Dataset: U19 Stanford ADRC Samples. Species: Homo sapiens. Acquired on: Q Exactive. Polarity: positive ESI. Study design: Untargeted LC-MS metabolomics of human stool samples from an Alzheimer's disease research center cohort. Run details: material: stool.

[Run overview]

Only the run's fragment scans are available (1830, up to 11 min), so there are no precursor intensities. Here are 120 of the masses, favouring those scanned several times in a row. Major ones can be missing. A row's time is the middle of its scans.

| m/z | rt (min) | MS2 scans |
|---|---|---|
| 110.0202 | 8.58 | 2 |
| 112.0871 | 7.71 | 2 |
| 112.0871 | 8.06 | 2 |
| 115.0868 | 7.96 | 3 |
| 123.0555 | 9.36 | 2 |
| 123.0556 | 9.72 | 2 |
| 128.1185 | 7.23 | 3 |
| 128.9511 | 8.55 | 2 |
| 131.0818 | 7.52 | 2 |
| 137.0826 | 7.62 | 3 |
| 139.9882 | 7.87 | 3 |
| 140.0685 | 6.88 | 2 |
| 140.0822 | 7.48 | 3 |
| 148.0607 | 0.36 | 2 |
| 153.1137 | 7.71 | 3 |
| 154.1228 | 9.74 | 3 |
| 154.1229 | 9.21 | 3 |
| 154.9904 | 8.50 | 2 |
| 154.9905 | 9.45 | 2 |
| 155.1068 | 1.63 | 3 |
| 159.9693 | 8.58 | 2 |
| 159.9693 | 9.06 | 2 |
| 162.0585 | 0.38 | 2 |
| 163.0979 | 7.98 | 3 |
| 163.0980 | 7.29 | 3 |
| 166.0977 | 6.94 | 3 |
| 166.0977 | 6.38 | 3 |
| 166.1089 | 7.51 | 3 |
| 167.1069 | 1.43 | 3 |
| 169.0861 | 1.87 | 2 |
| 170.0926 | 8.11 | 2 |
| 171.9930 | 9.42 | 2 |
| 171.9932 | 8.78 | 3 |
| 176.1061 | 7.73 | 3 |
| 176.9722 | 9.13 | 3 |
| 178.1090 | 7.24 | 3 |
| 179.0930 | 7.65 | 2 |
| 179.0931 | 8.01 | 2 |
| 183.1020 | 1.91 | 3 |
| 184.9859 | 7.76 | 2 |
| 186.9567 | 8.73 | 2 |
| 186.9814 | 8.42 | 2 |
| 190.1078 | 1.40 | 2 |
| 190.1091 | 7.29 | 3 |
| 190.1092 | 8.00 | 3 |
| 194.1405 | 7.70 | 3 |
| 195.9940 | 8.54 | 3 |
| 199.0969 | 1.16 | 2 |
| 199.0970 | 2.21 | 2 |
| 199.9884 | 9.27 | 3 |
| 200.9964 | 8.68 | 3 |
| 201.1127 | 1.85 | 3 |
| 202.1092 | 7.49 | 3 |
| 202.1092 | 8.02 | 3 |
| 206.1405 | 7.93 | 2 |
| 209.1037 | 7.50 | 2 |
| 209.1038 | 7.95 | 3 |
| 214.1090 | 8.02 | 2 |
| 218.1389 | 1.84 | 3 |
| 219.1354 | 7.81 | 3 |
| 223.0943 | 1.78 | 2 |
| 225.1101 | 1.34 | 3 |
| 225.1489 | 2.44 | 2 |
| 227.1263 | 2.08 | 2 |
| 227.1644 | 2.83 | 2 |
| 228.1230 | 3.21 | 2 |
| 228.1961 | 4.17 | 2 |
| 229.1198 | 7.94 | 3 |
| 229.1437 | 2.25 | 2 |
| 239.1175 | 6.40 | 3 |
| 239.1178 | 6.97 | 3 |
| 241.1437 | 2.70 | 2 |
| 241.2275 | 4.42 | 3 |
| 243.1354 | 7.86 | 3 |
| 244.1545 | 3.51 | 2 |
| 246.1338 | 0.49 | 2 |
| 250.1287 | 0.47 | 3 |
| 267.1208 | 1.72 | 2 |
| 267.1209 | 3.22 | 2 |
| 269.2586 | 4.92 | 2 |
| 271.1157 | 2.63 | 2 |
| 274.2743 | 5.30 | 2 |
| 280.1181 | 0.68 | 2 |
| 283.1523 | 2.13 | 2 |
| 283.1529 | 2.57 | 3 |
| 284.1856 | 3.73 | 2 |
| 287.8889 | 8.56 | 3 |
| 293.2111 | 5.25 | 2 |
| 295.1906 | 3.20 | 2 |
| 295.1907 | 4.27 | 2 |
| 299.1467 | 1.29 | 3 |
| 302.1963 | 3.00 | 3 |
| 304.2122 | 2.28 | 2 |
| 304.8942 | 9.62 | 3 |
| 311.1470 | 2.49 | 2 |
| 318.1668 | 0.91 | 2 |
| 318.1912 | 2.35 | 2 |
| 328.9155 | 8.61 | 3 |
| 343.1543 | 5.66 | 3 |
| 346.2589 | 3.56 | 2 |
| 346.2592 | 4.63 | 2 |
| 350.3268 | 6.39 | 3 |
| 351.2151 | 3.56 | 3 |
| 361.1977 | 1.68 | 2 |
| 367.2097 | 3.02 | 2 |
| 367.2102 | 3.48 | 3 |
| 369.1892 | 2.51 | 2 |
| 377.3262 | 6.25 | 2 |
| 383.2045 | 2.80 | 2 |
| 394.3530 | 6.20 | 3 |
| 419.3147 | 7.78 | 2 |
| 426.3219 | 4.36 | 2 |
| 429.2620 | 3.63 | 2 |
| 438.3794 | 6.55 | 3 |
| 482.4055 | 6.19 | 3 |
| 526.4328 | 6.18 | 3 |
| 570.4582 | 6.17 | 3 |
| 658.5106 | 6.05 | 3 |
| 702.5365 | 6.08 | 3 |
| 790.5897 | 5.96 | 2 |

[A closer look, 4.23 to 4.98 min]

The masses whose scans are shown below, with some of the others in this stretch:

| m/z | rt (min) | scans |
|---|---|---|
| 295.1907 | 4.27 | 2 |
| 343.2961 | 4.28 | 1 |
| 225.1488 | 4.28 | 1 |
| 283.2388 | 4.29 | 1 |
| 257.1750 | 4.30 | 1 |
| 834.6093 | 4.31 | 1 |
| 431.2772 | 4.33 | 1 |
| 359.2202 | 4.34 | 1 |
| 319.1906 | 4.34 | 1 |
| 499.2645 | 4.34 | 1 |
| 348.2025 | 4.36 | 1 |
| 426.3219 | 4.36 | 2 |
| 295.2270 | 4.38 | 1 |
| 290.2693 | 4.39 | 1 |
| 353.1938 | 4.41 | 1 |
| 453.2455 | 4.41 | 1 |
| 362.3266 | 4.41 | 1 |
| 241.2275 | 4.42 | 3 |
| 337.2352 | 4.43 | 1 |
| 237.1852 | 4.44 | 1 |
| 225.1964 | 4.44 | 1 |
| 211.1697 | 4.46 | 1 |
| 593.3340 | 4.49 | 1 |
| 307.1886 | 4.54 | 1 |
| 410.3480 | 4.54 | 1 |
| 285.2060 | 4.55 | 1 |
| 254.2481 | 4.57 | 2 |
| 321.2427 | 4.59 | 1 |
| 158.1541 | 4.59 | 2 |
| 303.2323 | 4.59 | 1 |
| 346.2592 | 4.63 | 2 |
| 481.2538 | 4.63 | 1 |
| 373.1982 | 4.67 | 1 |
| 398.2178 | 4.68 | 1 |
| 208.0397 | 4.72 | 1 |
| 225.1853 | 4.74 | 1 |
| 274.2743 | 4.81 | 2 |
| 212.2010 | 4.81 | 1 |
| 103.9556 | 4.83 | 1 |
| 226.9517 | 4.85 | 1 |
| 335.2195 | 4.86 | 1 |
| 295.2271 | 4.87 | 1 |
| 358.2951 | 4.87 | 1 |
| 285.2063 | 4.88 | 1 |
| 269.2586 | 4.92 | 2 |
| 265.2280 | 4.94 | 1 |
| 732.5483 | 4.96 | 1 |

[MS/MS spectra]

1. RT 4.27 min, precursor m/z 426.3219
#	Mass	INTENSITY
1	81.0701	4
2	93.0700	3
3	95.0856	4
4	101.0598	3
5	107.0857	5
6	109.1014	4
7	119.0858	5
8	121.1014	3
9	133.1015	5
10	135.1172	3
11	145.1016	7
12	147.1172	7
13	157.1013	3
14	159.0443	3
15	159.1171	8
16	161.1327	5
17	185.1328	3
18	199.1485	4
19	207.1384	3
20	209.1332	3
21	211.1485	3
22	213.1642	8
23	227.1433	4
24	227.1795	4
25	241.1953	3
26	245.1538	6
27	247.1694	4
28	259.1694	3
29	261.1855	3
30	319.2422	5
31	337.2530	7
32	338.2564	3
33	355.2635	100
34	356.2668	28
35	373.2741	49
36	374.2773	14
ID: Level 2: cholic acid | C24H40O5 | [M+NH4]+ | CC(CCC(=O)O)C1CCC2C3C(O)CC4CC(O)CCC4(C)C3CC(O)C12C.
Assigned peaks:
81.0701 C6H9+
93.0700 C7H9+
95.0856 C7H11+
101.0598 C5H9O2+
107.0857 C8H11+
119.0858 C9H11+
121.1014 C9H13+
133.1015 C10H13+
135.1172 C10H15+
145.1016 C11H13+
147.1172 C11H15+
157.1013 C12H13+
159.1171 C12H15+
161.1327 C12H17+
185.1328 C14H17+
199.1485 C15H19+
209.1332 C16H17+
213.1642 C16H21+
227.1433 C16H19O+
227.1795 C17H23+
337.2530 C24H33O+
355.2635 C24H35O2+
373.2741 C24H37O3+ (2 H2O + NH3 lost)

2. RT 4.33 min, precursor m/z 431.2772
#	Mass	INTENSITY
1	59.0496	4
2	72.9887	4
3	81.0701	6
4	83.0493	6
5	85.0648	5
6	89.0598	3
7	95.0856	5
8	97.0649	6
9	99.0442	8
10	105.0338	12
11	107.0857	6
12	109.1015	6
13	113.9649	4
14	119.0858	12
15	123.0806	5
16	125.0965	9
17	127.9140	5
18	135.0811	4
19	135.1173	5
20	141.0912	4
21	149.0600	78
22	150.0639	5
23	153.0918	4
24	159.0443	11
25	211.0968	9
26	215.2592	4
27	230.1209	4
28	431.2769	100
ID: Appears at about the same time as scan 1, and the two masses fit one molecule, C24H40O5, as [M+NH4]+ there and [M+Na]+ here. That would make the ion C24H40NaO5+.
Assigned peaks:
59.0496 C3H7O+
81.0701 C6H9+
83.0493 C5H7O+
85.0648 C5H9O+
95.0856 C7H11+
97.0649 C6H9O+
99.0442 C5H7O2+
105.0338 C7H5O+
107.0857 C8H11+
109.1015 C8H13+
119.0858 C9H11+
123.0806 C8H11O+
125.0965 C8H13O+
135.0811 C9H11O+
135.1173 C10H15+
141.0912 C8H13O2+
149.0600 C9H9O2+
153.0918 C9H13O2+
159.0443 C10H7O2+
211.0968 C11H15O4+
431.2769 C24H40NaO5+ (precursor)

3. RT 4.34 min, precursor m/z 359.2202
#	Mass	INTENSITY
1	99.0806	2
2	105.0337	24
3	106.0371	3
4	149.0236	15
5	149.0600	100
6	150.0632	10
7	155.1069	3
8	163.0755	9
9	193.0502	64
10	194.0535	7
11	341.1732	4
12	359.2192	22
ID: Best ion formula, uncertain: C20H32NaO4+. A better scan would help confirm this. (p = 0.75).
Assigned peaks:
105.0337 C7H5O+
149.0236 C8H5O3+
149.0600 C9H9O2+
163.0755 C10H11O2+
359.2192 C20H32NaO4+ (precursor)

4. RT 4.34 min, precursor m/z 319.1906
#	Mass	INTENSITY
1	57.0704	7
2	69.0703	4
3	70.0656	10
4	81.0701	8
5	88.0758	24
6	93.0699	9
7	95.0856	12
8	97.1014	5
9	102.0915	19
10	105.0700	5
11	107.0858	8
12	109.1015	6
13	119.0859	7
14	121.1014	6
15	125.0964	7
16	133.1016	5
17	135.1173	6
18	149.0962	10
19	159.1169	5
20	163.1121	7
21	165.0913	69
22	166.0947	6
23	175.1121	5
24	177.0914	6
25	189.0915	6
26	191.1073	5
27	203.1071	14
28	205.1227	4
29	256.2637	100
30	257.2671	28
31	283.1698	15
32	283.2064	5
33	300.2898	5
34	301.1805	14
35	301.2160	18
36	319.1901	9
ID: Best ion formula, uncertain: C19H27O4+.

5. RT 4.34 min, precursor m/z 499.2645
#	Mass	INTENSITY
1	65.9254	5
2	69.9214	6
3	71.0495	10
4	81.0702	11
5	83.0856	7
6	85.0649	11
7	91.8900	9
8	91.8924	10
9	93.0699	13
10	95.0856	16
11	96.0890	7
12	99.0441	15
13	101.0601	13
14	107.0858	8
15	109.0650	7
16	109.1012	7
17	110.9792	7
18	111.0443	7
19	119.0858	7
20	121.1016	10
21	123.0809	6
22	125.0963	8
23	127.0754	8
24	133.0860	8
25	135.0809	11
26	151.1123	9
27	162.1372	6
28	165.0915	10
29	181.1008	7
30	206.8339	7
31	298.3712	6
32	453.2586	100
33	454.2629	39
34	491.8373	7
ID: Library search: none. Formula: undetermined. Neutral losses: CH2O2 to 453.2586. Fragments with one fitting formula: 165.0915 C10H13O2+, 151.1123 C10H15O+, 135.0809 C9H11O+, 133.0860 C6H13O3+, 127.0754 C7H11O2+, 125.0963 C8H13O+, 123.0809 C8H11O+, 121.1016 C9H13+, 119.0858 C9H11+, 111.0443 C6H7O2+, 109.1012 C8H13+, 109.0650 C7H9O+, 107.0858 C8H11+, 101.0601 C5H9O2+, 99.0441 C5H7O2+, 95.0856 C7H11+, 93.0699 C7H9+, 85.0649 C5H9O+, 83.0856 C6H11+, 81.0702 C6H9+, 71.0495 C4H7O+.

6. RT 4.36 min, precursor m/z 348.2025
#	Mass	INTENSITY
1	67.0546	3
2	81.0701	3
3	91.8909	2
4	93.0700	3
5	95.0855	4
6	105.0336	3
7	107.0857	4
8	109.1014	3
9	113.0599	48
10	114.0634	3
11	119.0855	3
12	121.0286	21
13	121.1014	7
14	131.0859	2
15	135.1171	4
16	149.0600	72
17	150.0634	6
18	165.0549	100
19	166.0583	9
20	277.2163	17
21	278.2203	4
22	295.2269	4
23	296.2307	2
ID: Best ion formula, uncertain: C16H30NO7+. (p = 0.50).
Assigned peaks:
107.0857 C8H11+
113.0599 C6H9O2+
121.0286 C7H5O2+
121.1014 C9H13+
149.0600 C9H9O2+
165.0549 C9H9O3+
Candidates for C16H26O7 [M+NH4]+, with the chance of each:
Tetraethylene glycol dimethacrylate, C=C(C)C(=O)OCCOCCOCCOCCOC(=O)C(=C)C, p=0.43
other, p=0.57

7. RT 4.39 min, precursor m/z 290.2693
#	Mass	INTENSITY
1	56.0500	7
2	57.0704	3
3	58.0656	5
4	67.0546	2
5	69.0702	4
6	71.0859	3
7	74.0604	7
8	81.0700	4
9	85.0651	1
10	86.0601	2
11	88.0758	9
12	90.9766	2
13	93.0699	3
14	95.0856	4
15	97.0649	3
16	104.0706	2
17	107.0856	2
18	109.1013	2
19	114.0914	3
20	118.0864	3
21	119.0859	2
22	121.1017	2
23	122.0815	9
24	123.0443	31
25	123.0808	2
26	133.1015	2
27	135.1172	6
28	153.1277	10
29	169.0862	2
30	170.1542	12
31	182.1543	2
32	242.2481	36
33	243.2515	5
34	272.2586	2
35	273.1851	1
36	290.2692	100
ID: Best ion formula, uncertain: C16H36NO3+. (p = 0.87).
Assigned peaks:
56.0500 C3H6N+
57.0704 C4H9+
58.0656 C3H8N+
67.0546 C5H7+
69.0702 C5H9+
71.0859 C5H11+
74.0604 C3H8NO+
81.0700 C6H9+
85.0651 C5H9O+
86.0601 C4H8NO+
88.0758 C4H10NO+
93.0699 C7H9+
95.0856 C7H11+
97.0649 C6H9O+
104.0706 C4H10NO2+
107.0856 C8H11+
109.1013 C8H13+
114.0914 C6H12NO+
118.0864 C5H12NO2+
119.0859 C9H11+
121.1017 C9H13+
122.0815 C4H12NO3+
123.0808 C8H11O+
133.1015 C10H13+
135.1172 C10H15+
153.1277 C10H17O+
242.2481 C15H32NO+ (CH4O2 lost)
272.2586 C16H34NO2+ (H2O lost)
290.2692 C16H36NO3+ (precursor)
Candidates for C16H32O3 [M+NH4]+, with the chance of each:
16-hydroxypalmitic acid, O=C(O)CCCCCCCCCCCCCCCO, p=0.10
hydroxyhexadecanoate, CCCCCCCCCCCCCCC(O)C(=O)O, p=0.03
other, p=0.87

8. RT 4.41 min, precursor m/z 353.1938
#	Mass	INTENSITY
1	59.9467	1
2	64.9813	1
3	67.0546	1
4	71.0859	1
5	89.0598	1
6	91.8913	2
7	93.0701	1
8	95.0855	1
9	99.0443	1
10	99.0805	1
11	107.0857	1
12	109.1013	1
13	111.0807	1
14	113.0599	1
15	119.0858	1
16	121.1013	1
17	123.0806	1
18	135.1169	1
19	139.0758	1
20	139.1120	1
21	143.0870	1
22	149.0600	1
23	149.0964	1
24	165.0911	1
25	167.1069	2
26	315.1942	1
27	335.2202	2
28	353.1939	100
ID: Likely formula C17H30O6 ([M+Na]+, ion C17H30NaO6+). This ion alone may not settle the call. (p = 0.90).
Assigned peaks:
67.0546 C5H7+
71.0859 C5H11+
89.0598 C4H9O2+
93.0701 C7H9+
95.0855 C7H11+
99.0443 C5H7O2+
99.0805 C6H11O+
107.0857 C8H11+
109.1013 C8H13+
111.0807 C7H11O+
113.0599 C6H9O2+
119.0858 C9H11+
121.1013 C9H13+
123.0806 C8H11O+
135.1169 C10H15+
139.0758 C8H11O2+
139.1120 C9H15O+
149.0600 C9H9O2+
149.0964 C10H13O+
165.0911 C10H13O2+
167.1069 C10H15O2+
353.1939 C17H30NaO6+ (precursor)

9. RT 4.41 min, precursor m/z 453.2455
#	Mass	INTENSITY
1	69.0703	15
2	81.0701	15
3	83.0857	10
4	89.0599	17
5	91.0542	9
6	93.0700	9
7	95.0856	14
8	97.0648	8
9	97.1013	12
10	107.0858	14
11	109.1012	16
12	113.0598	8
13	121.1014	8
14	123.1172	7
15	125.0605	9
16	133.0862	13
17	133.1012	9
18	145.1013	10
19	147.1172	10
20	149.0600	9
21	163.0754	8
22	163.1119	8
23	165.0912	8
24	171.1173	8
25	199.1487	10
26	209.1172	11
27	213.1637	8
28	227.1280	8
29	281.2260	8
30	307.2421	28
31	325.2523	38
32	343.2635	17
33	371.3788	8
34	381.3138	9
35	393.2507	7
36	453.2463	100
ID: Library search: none. Formula: undetermined. Fragments with one fitting formula: 171.1173 C13H15+, 163.1119 C11H15O+, 147.1172 C11H15+, 145.1013 C11H13+, 133.1012 C10H13+, 133.0862 C6H13O3+, 123.1172 C9H15+, 121.1014 C9H13+, 113.0598 C6H9O2+, 109.1012 C8H13+, 107.0858 C8H11+, 97.1013 C7H13+, 97.0648 C6H9O+, 95.0856 C7H11+, 93.0700 C7H9+, 91.0542 C7H7+, 89.0599 C4H9O2+, 83.0857 C6H11+, 81.0701 C6H9+, 69.0703 C5H9+.

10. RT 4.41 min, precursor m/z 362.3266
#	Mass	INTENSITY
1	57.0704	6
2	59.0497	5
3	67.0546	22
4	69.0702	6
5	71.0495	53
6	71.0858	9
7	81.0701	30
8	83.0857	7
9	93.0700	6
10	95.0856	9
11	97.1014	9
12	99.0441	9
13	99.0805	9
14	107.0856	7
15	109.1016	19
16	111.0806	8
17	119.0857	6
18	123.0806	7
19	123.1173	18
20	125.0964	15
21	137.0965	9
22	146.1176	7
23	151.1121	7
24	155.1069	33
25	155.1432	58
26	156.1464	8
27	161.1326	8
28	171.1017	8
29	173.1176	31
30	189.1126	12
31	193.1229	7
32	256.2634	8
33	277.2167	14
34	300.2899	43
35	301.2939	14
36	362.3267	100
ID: Best ion formula, uncertain: C20H44NO4+. A better scan would help confirm this. (p = 0.67).
Assigned peaks:
57.0704 C4H9+
59.0497 C3H7O+
67.0546 C5H7+
69.0702 C5H9+
71.0495 C4H7O+
71.0858 C5H11+
81.0701 C6H9+
83.0857 C6H11+
93.0700 C7H9+
95.0856 C7H11+
97.1014 C7H13+
99.0441 C5H7O2+
99.0805 C6H11O+
107.0856 C8H11+
109.1016 C8H13+
111.0806 C7H11O+
119.0857 C9H11+
123.0806 C8H11O+
123.1173 C9H15+
125.0964 C8H13O+
137.0965 C9H13O+
146.1176 C7H16NO2+
151.1121 C10H15O+
155.1069 C9H15O2+
155.1432 C10H19O+
161.1326 C12H17+
171.1017 C9H15O3+
173.1176 C9H17O3+
189.1126 C9H17O4+
256.2634 C16H34NO+
300.2899 C18H38NO2+ (C2H6O2 lost)
362.3267 C20H44NO4+ (precursor)
Candidates for C20H43NO4 [M+H]+, with the chance of each:
CCCCCCCCCCCCN(CCOCCO)CCOCCO, p=0.31
other, p=0.69

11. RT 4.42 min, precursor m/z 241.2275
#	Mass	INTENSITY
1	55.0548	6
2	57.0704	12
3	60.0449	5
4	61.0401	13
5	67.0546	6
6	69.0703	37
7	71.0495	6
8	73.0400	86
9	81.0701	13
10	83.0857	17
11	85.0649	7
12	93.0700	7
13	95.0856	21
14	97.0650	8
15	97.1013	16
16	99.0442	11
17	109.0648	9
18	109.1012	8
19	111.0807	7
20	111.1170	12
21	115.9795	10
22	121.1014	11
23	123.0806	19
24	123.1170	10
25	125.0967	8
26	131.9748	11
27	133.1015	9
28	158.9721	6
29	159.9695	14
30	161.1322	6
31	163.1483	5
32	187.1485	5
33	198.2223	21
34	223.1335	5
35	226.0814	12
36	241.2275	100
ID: Likely formula C14H28N2O ([M+H]+, ion C14H29N2O+). (p = 0.71).
Assigned peaks:
55.0548 C4H7+
57.0704 C4H9+
60.0449 C2H6NO+
67.0546 C5H7+
69.0703 C5H9+
71.0495 C4H7O+
73.0400 C2H5N2O+
81.0701 C6H9+
83.0857 C6H11+
85.0649 C5H9O+
93.0700 C7H9+
95.0856 C7H11+
97.0650 C6H9O+
97.1013 C7H13+
109.0648 C7H9O+
109.1012 C8H13+
111.0807 C7H11O+
111.1170 C8H15+
121.1014 C9H13+
123.0806 C8H11O+
123.1170 C9H15+
125.0967 C8H13O+
163.1483 C12H19+
198.2223 C13H28N+ (HNCO lost)
241.2275 C14H29N2O+ (precursor)

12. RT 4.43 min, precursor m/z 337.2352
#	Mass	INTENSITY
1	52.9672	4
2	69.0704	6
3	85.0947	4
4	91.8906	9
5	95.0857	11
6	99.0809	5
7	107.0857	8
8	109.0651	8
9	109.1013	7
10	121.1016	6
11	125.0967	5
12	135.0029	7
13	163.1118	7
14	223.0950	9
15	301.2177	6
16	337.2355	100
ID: Likely formula C18H34O4 ([M+Na]+, ion C18H34NaO4+). This ion alone may not settle the call. (p = 0.89).
Assigned peaks:
69.0704 C5H9+
95.0857 C7H11+
99.0809 C6H11O+
107.0857 C8H11+
109.0651 C7H9O+
109.1013 C8H13+
121.1016 C9H13+
125.0967 C8H13O+
163.1118 C11H15O+
223.0950 C10H16NaO4+
337.2355 C18H34NaO4+ (precursor)

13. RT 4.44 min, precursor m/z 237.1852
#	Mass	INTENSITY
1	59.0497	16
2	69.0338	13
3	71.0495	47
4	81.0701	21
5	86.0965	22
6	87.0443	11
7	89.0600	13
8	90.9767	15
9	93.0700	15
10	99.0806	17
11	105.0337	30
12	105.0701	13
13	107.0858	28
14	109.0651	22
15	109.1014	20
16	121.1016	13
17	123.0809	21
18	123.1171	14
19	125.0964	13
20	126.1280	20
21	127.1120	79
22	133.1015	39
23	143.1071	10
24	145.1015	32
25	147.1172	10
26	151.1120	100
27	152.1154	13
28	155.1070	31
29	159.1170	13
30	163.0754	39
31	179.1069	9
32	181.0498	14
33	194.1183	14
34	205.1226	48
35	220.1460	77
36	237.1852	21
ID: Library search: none. Formula: undetermined. Fragments with one fitting formula: 155.1070 C9H15O2+, 151.1120 C10H15O+, 147.1172 C11H15+, 143.1071 C8H15O2+, 133.1015 C10H13+, 127.1120 C8H15O+, 125.0964 C8H13O+, 123.1171 C9H15+, 123.0809 C8H11O+, 121.1016 C9H13+, 109.1014 C8H13+, 109.0651 C7H9O+, 107.0858 C8H11+, 105.0701 C8H9+, 99.0806 C6H11O+, 93.0700 C7H9+, 89.0600 C4H9O2+, 87.0443 C4H7O2+, 86.0965 C5H12N+, 81.0701 C6H9+, 71.0495 C4H7O+, 69.0338 C4H5O+, 59.0497 C3H7O+.

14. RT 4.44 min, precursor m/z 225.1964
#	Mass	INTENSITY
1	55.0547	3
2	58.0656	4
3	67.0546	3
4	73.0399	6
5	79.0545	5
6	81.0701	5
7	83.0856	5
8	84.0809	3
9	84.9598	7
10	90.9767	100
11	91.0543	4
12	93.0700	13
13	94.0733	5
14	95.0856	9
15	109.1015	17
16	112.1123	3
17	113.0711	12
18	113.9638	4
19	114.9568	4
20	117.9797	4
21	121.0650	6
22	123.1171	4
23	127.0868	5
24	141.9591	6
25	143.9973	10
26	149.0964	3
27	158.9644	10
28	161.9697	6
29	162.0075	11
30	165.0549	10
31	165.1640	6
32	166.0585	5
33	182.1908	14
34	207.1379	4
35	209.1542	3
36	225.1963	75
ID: Best ion formula, uncertain: C13H25N2O+. The call may need more than this one scan.

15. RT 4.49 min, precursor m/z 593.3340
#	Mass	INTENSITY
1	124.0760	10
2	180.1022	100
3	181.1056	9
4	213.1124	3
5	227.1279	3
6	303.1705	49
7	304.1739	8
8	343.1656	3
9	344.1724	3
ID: Tentatively Urobilinogen, CCC1=C(C)C(Cc2[nH]c(Cc3[nH]c(CC4NC(=O)C(C)=C4CC)c(C)c3CCC(=O)O)c(CCC(=O)O)c2C)NC1=O (C33H44N4O6, [M+H]+). (p = 0.64).
Assigned peaks:
124.0760 C7H10NO+
180.1022 C10H14NO2+
303.1705 C17H23N2O3+
Candidates for C33H44N4O6 [M+H]+, with the chance of each:
Urobilinogen, CCC1=C(C)C(Cc2[nH]c(Cc3[nH]c(CC4NC(=O)C(C)=C4CC)c(C)c3CCC(=O)O)c(CCC(=O)O)c2C)NC1=O, p=0.64
CCC1=C(C)C(Cc2[nH]c(Cc3[nH]c(CC4NC(=O)C(CC)=C4C)c(C)c3CCC(=O)O)c(CCC(=O)O)c2C)NC1=O, p=0.06
other, p=0.30

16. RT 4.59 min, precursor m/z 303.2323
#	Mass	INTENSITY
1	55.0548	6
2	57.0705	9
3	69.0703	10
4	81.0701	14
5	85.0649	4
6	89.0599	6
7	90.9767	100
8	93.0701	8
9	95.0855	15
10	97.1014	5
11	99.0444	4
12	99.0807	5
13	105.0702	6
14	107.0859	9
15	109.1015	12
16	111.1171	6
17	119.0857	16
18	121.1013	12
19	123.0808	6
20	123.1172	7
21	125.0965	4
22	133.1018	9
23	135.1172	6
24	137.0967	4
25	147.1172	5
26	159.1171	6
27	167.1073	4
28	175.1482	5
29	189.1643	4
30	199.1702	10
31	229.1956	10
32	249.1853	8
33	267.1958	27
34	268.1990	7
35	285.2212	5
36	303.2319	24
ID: Ion formula C20H31O2+; adduct and structure open. Much of the strong signal is not assigned to this ion.

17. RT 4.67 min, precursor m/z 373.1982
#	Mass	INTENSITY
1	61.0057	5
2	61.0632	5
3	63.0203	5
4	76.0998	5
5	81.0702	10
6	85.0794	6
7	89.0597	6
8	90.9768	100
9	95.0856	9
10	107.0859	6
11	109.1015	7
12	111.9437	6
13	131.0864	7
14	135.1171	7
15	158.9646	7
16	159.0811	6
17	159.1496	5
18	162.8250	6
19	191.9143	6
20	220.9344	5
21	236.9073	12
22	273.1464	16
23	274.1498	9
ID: Ion formula C20H30NaO5+; adduct and structure open. A better scan would help confirm this. Much of the strong signal is not assigned to this ion.

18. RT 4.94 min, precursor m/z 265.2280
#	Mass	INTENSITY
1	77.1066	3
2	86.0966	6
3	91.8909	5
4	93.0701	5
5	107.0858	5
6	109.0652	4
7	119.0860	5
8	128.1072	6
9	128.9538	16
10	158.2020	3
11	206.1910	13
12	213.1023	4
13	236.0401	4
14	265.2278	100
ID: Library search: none. Formula: undetermined. Fragments with one fitting formula: 128.1072 C7H14NO+, 119.0860 C9H11+, 109.0652 C7H9O+, 107.0858 C8H11+, 93.0701 C7H9+, 86.0966 C5H12N+.

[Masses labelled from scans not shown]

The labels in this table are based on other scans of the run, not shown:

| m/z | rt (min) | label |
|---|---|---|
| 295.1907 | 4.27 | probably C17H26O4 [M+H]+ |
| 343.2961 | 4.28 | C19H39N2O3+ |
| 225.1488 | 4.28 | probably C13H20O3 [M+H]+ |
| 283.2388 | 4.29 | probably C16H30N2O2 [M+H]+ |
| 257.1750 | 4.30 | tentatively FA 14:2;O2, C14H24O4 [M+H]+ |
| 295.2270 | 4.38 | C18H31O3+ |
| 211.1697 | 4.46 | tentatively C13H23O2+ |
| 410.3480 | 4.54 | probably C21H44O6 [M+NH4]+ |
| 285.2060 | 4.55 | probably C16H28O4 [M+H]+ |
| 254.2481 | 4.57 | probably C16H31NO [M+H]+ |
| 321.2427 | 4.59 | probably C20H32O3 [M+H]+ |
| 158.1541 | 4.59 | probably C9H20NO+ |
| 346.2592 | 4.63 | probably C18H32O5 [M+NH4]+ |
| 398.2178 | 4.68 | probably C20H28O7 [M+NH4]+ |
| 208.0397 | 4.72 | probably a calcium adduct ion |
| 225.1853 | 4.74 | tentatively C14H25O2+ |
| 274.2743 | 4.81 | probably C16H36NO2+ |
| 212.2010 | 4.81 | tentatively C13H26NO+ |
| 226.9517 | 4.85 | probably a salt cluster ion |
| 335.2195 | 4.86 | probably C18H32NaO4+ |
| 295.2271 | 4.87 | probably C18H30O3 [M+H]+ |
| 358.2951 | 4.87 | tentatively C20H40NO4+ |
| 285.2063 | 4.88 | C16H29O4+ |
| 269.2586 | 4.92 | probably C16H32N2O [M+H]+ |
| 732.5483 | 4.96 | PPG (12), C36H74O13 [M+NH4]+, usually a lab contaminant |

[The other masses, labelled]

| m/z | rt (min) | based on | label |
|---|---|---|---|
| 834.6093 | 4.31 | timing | probably [2M+NH4]+ of the molecule that gives 426.3219 (putatively cholic acid) |
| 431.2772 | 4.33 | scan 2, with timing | probably [M+Na]+ of the molecule that gives 426.3219 (putatively cholic acid) |
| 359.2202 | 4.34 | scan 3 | tentatively C20H32NaO4+ |
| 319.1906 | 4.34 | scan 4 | tentatively C19H27O4+ |
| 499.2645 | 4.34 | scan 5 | not assigned |
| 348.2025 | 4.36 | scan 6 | tentatively C16H30NO7+ |
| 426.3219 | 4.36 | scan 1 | putatively cholic acid, C24H40O5 [M+NH4]+ |
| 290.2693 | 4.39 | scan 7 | tentatively C16H36NO3+ |
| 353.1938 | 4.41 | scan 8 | probably C17H30O6 [M+Na]+ |
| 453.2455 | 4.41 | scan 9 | not assigned |
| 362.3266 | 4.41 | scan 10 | tentatively C20H44NO4+ |
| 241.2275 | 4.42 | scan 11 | probably C14H28N2O [M+H]+ |
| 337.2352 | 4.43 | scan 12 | probably C18H34O4 [M+Na]+ |
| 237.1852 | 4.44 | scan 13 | not assigned |
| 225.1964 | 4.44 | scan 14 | tentatively C13H25N2O+ |
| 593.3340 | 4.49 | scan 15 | tentatively Urobilinogen, C33H44N4O6 [M+H]+ |
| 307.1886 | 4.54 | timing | probably [M+Na]+ of the molecule that gives 285.2060 (C16H28O4) |
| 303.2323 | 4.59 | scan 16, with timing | probably [M+H-H2O]+ of the molecule that gives 321.2427 (C20H32O3) |
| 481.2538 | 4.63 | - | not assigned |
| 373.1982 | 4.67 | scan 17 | probably C20H30NaO5+ (the spectrum may be mixed) |
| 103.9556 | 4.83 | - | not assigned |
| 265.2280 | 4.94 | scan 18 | not assigned |

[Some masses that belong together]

- At 4.36 min, 3 masses probably come from one molecule, putatively cholic acid (C24H40O5): 426.3219 [M+NH4]+, 431.2772 [M+Na]+ and 834.6093 [2M+NH4]+.
- At 4.55 min, 2 masses probably come from one molecule, C16H28O4: 285.2060 [M+H]+ and 307.1886 [M+Na]+.
- At 4.59 min, 2 masses probably come from one molecule, C20H32O3: 321.2427 [M+H]+ and 303.2323 [M+H-H2O]+.